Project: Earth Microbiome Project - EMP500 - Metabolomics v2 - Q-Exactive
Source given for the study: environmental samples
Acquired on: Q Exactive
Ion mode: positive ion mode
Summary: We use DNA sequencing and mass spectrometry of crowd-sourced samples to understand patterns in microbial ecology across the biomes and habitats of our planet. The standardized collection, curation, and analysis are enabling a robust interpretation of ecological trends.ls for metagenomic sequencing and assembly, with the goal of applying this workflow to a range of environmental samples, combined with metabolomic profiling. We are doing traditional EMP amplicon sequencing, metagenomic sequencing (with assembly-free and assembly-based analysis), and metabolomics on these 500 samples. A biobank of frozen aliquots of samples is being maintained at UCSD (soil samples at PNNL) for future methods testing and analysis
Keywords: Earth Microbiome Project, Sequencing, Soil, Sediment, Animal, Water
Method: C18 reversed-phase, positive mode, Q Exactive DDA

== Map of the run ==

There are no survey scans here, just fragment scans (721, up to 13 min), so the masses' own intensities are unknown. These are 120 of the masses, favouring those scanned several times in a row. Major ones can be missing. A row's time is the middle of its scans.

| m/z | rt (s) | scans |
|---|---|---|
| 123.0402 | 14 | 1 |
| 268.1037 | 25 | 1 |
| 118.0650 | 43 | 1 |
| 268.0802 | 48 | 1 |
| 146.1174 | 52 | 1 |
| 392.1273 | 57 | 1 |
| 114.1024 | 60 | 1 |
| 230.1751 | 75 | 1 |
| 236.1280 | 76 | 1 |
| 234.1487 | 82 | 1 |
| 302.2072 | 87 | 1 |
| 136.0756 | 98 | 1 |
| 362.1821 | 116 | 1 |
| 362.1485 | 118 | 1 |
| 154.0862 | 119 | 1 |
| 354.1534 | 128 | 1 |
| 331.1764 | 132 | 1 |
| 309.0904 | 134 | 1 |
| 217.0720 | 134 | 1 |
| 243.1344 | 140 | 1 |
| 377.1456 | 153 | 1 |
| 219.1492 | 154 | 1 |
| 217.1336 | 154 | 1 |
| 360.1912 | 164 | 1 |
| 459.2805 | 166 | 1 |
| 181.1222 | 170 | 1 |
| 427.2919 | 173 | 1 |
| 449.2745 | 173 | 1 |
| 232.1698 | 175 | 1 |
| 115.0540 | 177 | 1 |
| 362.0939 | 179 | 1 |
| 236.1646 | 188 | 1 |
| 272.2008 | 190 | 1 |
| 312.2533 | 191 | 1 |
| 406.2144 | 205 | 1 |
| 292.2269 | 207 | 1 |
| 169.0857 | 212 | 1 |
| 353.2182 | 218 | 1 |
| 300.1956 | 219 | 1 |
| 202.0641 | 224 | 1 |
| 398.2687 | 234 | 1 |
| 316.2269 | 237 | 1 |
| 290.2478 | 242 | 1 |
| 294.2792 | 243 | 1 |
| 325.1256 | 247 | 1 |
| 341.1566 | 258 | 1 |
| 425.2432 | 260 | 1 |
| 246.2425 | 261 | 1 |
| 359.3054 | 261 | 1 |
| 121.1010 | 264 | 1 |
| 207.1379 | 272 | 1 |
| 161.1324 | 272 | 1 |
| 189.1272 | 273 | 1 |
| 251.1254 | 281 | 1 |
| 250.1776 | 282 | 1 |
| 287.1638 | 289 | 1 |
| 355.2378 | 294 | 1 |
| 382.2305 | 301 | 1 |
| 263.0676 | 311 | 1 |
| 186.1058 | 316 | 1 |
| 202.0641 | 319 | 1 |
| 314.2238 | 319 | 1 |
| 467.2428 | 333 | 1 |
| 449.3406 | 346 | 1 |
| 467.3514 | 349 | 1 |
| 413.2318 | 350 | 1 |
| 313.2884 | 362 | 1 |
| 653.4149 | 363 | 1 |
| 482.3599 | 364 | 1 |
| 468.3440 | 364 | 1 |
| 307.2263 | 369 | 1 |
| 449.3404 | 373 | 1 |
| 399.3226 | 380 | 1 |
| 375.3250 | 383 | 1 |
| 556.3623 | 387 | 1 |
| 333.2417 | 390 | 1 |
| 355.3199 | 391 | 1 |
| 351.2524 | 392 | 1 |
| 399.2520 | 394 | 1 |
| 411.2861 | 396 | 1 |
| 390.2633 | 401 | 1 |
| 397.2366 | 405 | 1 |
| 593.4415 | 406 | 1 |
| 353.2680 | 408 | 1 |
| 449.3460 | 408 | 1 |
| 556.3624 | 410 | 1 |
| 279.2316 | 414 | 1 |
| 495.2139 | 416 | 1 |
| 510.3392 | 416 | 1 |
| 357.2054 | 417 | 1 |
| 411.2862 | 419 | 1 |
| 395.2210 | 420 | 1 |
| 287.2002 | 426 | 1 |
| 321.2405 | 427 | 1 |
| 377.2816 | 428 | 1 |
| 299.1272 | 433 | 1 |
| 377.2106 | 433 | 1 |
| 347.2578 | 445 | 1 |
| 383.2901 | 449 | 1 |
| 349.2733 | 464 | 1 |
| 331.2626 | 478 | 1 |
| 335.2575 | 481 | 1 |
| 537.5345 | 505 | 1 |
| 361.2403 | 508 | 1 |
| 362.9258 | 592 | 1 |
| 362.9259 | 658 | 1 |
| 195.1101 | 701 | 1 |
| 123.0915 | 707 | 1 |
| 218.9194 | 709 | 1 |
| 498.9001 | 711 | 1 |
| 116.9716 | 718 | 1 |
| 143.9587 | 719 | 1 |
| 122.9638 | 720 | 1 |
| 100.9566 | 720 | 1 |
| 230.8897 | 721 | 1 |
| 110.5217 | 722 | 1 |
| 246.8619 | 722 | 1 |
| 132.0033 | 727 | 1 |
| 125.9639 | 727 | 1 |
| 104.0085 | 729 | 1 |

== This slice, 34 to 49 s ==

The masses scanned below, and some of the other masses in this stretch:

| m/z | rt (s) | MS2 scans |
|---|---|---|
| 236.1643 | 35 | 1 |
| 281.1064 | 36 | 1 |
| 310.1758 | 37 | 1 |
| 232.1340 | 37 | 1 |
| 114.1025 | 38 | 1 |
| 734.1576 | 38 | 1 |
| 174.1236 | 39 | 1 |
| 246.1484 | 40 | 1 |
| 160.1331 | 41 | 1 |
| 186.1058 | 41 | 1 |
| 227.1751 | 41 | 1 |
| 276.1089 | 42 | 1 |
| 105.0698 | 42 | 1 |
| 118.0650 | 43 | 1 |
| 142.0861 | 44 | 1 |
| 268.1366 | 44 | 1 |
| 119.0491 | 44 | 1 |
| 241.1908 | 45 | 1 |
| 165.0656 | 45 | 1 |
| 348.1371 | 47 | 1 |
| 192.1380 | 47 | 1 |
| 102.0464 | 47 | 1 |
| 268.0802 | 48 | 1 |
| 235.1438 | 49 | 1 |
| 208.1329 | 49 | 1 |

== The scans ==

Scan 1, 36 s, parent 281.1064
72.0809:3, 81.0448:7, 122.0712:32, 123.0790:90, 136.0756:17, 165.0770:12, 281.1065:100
[M+H]+ of C12H16N4O2S; best candidate, uncertain: Cc1ncc(Cn2c(C)c(CCO)sc2=O)c(N)n1.
Peaks: 281.1065 precursor; 165.0770 C7H9N4O+; 136.0756 C8H10NO+; 123.0790 C6H9N3+•; 122.0712 C6H8N3+; 81.0448 C4H5N2+
Possible structures for C12H16N4O2S [M+H]+ (probability): Cc1ncc(Cn2c(C)c(CCO)sc2=O)c(N)n1 0.65; other 0.35

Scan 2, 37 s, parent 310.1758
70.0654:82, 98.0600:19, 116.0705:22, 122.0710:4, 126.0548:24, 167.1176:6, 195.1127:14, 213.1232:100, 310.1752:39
Likely Pro-Pro-Pro, O=C(O)C1CCCN1C(=O)C1CCCN1C(=O)C1CCCN1 or a close isomer (C15H23N3O4, [M+H]+). Likely class: Polypeptides.
Peaks: 310.1752 precursor; 213.1232 C10H17N2O3+; 195.1127 C10H15N2O2+; 167.1176 C9H15N2O+; 126.0548 C6H8NO2+; 116.0705 C5H10NO2+; 98.0600 C5H8NO+; 70.0654 C4H8N+

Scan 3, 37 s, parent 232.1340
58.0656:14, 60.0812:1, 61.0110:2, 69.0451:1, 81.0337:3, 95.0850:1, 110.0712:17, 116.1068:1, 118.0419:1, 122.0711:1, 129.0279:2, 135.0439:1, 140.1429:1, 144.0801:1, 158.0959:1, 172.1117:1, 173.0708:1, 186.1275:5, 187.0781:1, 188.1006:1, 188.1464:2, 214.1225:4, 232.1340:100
Precursor loses H2O to 214.1225, CH2O2 to 186.1275. Fragments with one fitting formula: 172.1117 C12H14N+, 158.0959 C11H12N+, 110.0712 C5H8N3+, 81.0337 C5H5O+, 60.0812 C3H10N+, 58.0656 C3H8N+.

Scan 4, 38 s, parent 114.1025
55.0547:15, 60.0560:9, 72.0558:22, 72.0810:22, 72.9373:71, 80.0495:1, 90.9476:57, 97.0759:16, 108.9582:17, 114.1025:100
Best ion formula, uncertain: C5H12N3+.

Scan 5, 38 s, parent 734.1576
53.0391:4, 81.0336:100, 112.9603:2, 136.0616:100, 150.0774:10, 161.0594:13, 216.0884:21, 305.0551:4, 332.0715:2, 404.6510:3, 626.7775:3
Fragments with one fitting formula: 150.0774 C6H8N5+, 136.0616 C5H6N5+, 81.0336 C5H5O+.

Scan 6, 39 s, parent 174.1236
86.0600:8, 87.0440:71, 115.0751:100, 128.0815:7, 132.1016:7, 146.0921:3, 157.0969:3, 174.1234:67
Ion C7H16N3O2+, likely [M+H]+ of C7H15N3O2; structure open. Likely class: Carboxylic acids and derivatives.
Peaks: 174.1234 precursor; 132.1016 C6H14NO2+; 128.0815 C5H10N3O+; 115.0751 C6H11O2+; 87.0440 C4H7O2+; 86.0600 C4H8NO+
Possible structures for C7H15N3O2 [M+H]+ (probability): ethyl 4-(diaminomethylideneamino)butanoate, CCOC(=O)CCCNC(=N)N (in silico) 0.17; other 0.83

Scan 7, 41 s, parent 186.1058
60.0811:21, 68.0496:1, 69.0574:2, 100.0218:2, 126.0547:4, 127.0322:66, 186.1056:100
The ion is C8H16N3S+.
Peaks: 186.1056 precursor; 127.0322 C5H7N2S+; 60.0811 C3H10N+
Possible structures for C8H16N3S [M]+ (probability): C[N+](C)(C)CCc1c[nH]c(=S)[nH]1 0.26; other 0.74

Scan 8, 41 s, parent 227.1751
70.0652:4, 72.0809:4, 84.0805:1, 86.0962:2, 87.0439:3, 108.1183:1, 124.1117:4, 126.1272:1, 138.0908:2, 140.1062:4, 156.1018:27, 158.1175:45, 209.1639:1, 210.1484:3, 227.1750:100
The ion is C12H23N2O2+.
Peaks: 227.1750 precursor; 210.1484 C12H20NO2+; 158.1175 C8H16NO2+; 156.1018 C8H14NO2+; 140.1062 C8H14NO+; 138.0908 C8H12NO+; 124.1117 C8H14N+; 87.0439 C4H7O2+; 86.0962 C5H12N+; 72.0809 C4H10N+; 70.0652 C4H8N+

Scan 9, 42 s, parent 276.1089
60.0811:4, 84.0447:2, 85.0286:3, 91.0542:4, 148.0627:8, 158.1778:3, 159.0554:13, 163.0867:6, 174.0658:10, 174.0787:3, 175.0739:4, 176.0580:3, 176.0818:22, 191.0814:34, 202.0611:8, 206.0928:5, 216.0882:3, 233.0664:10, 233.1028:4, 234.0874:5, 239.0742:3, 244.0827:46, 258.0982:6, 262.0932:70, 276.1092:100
Ion C12H14N5O3+, likely [M+H]+ of C12H13N5O3; structure open.
Peaks: 276.1092 precursor; 262.0932 C11H12N5O3+; 258.0982 C12H12N5O2+; 244.0827 C11H10N5O2+; 234.0874 C11H12N3O3+; 233.1028 C11H13N4O2+; 233.0664 C10H9N4O3+; 216.0882 C10H10N5O+; 206.0928 C10H12N3O2+; 202.0611 C10H8N3O2+; 191.0814 C10H11N2O2+; 176.0818 C9H10N3O+; 174.0658 C9H8N3O+; 163.0867 C9H11N2O+; 159.0554 C9H7N2O+; 148.0627 C8H8N2O+•; 91.0542 C7H7+; 85.0286 C4H5O2+

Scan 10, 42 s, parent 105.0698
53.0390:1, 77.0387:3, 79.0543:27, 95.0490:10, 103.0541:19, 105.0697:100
The ion is C8H9+.
Peaks: 105.0697 precursor; 79.0543 C6H7+; 77.0387 C6H5+; 53.0390 C4H5+

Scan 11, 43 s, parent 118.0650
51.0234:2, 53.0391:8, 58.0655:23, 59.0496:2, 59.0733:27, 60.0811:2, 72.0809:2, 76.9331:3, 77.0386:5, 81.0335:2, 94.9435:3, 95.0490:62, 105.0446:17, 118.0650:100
Best ion formula, uncertain: C8H8N+.

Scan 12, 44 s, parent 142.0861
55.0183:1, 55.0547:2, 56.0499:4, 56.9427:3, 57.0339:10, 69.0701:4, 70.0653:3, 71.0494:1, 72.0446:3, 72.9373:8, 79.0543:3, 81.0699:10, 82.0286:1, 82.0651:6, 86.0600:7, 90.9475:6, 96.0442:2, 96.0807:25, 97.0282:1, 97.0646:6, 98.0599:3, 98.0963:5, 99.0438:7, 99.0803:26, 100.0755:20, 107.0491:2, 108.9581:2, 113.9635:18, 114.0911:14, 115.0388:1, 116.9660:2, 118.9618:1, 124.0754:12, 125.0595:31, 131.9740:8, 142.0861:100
The ion is C7H12NO2+.
Peaks: 142.0861 precursor; 125.0595 C7H9O2+; 124.0754 C7H10NO+; 114.0911 C6H12NO+; 107.0491 C7H7O+; 100.0755 C5H10NO+; 99.0803 C6H11O+; 99.0438 C5H7O2+; 98.0963 C6H12N+; 98.0599 C5H8NO+; 97.0646 C6H9O+; 96.0807 C6H10N+; 96.0442 C5H6NO+; 86.0600 C4H8NO+; 82.0651 C5H8N+; 82.0286 C4H4NO+; 81.0699 C6H9+; 79.0543 C6H7+; 72.0446 C3H6NO+; 70.0653 C4H8N+; 69.0701 C5H9+; 57.0339 C3H5O+; 56.0499 C3H6N+; 55.0547 C4H7+

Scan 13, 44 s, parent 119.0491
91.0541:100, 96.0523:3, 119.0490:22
The ion is C8H7O+.
Peaks: 119.0490 precursor; 91.0541 C7H7+

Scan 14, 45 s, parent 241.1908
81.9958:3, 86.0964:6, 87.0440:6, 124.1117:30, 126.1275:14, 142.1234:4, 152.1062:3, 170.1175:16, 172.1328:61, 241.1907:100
Best ion formula, uncertain: C13H25N2O2+.
Peaks: 241.1907 precursor; 172.1328 C9H18NO2+; 170.1175 C9H16NO2+; 152.1062 C9H14NO+; 142.1234 C8H16NO+; 126.1275 C8H16N+; 124.1117 C8H14N+; 87.0440 C4H7O2+; 86.0964 C5H12N+

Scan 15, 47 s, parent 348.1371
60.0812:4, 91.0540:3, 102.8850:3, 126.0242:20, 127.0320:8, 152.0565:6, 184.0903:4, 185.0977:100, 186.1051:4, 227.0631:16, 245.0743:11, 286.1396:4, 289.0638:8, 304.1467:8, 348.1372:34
Best ion formula, uncertain: C17H22N3O3S+.
Peaks: 348.1372 precursor; 304.1467 C16H22N3OS+; 289.0638 C14H13N2O3S+; 245.0743 C13H13N2OS+; 227.0631 C13H11N2S+; 184.0903 C8H14N3S+; 127.0320 C5H7N2S+; 126.0242 C5H6N2S+•; 60.0812 C3H10N+

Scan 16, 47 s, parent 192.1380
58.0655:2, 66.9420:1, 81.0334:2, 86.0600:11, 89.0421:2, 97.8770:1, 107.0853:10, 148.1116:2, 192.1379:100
The ion is C12H18NO+.
Peaks: 192.1379 precursor; 148.1116 C10H14N+; 107.0853 C8H11+; 86.0600 C4H8NO+; 81.0334 C5H5O+; 58.0655 C3H8N+
Possible structures for C12H17NO [M+H]+ (probability): 2,3-dimethyl-N-propylbenzamide, CCCNC(=O)c1cccc(C)c1C 0.29; other 0.71

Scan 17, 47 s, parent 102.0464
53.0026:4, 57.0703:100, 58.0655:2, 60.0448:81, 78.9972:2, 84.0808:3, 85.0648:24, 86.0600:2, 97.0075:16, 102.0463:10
No confident match or formula.

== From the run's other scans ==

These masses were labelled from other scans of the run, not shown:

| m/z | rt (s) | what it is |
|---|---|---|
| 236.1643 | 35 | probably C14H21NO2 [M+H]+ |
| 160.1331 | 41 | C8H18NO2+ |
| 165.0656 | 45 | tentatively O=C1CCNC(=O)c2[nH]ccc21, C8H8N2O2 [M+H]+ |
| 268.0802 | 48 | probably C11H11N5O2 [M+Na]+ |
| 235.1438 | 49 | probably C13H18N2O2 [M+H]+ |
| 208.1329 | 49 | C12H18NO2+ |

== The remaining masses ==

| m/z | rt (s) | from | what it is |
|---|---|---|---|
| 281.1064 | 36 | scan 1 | tentatively Cc1ncc(Cn2c(C)c(CCO)sc2=O)c(N)n1, C12H16N4O2S [M+H]+ |
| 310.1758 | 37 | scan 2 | likely Pro-Pro-Pro or an isomer, C15H23N3O4 [M+H]+ |
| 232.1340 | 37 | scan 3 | no label |
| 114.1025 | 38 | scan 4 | tentatively C5H12N3+ |
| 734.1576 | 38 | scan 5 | no label |
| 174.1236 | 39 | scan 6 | probably C7H15N3O2 [M+H]+ |
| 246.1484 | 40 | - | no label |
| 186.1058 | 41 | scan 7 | C8H16N3S+ |
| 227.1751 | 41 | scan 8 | C12H23N2O2+ |
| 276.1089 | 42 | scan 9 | probably C12H13N5O3 [M+H]+ |
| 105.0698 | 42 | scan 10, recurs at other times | C8H9+ (perhaps background, or a peak's tail) |
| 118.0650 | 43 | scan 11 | tentatively C8H8N+ |
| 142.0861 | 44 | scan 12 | C7H12NO2+ |
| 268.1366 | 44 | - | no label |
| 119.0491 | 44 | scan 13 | C8H7O+ |
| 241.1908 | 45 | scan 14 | tentatively C13H25N2O2+ |
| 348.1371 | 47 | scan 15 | tentatively C17H22N3O3S+ |
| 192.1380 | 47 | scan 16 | C12H18NO+ |
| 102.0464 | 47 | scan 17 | no label |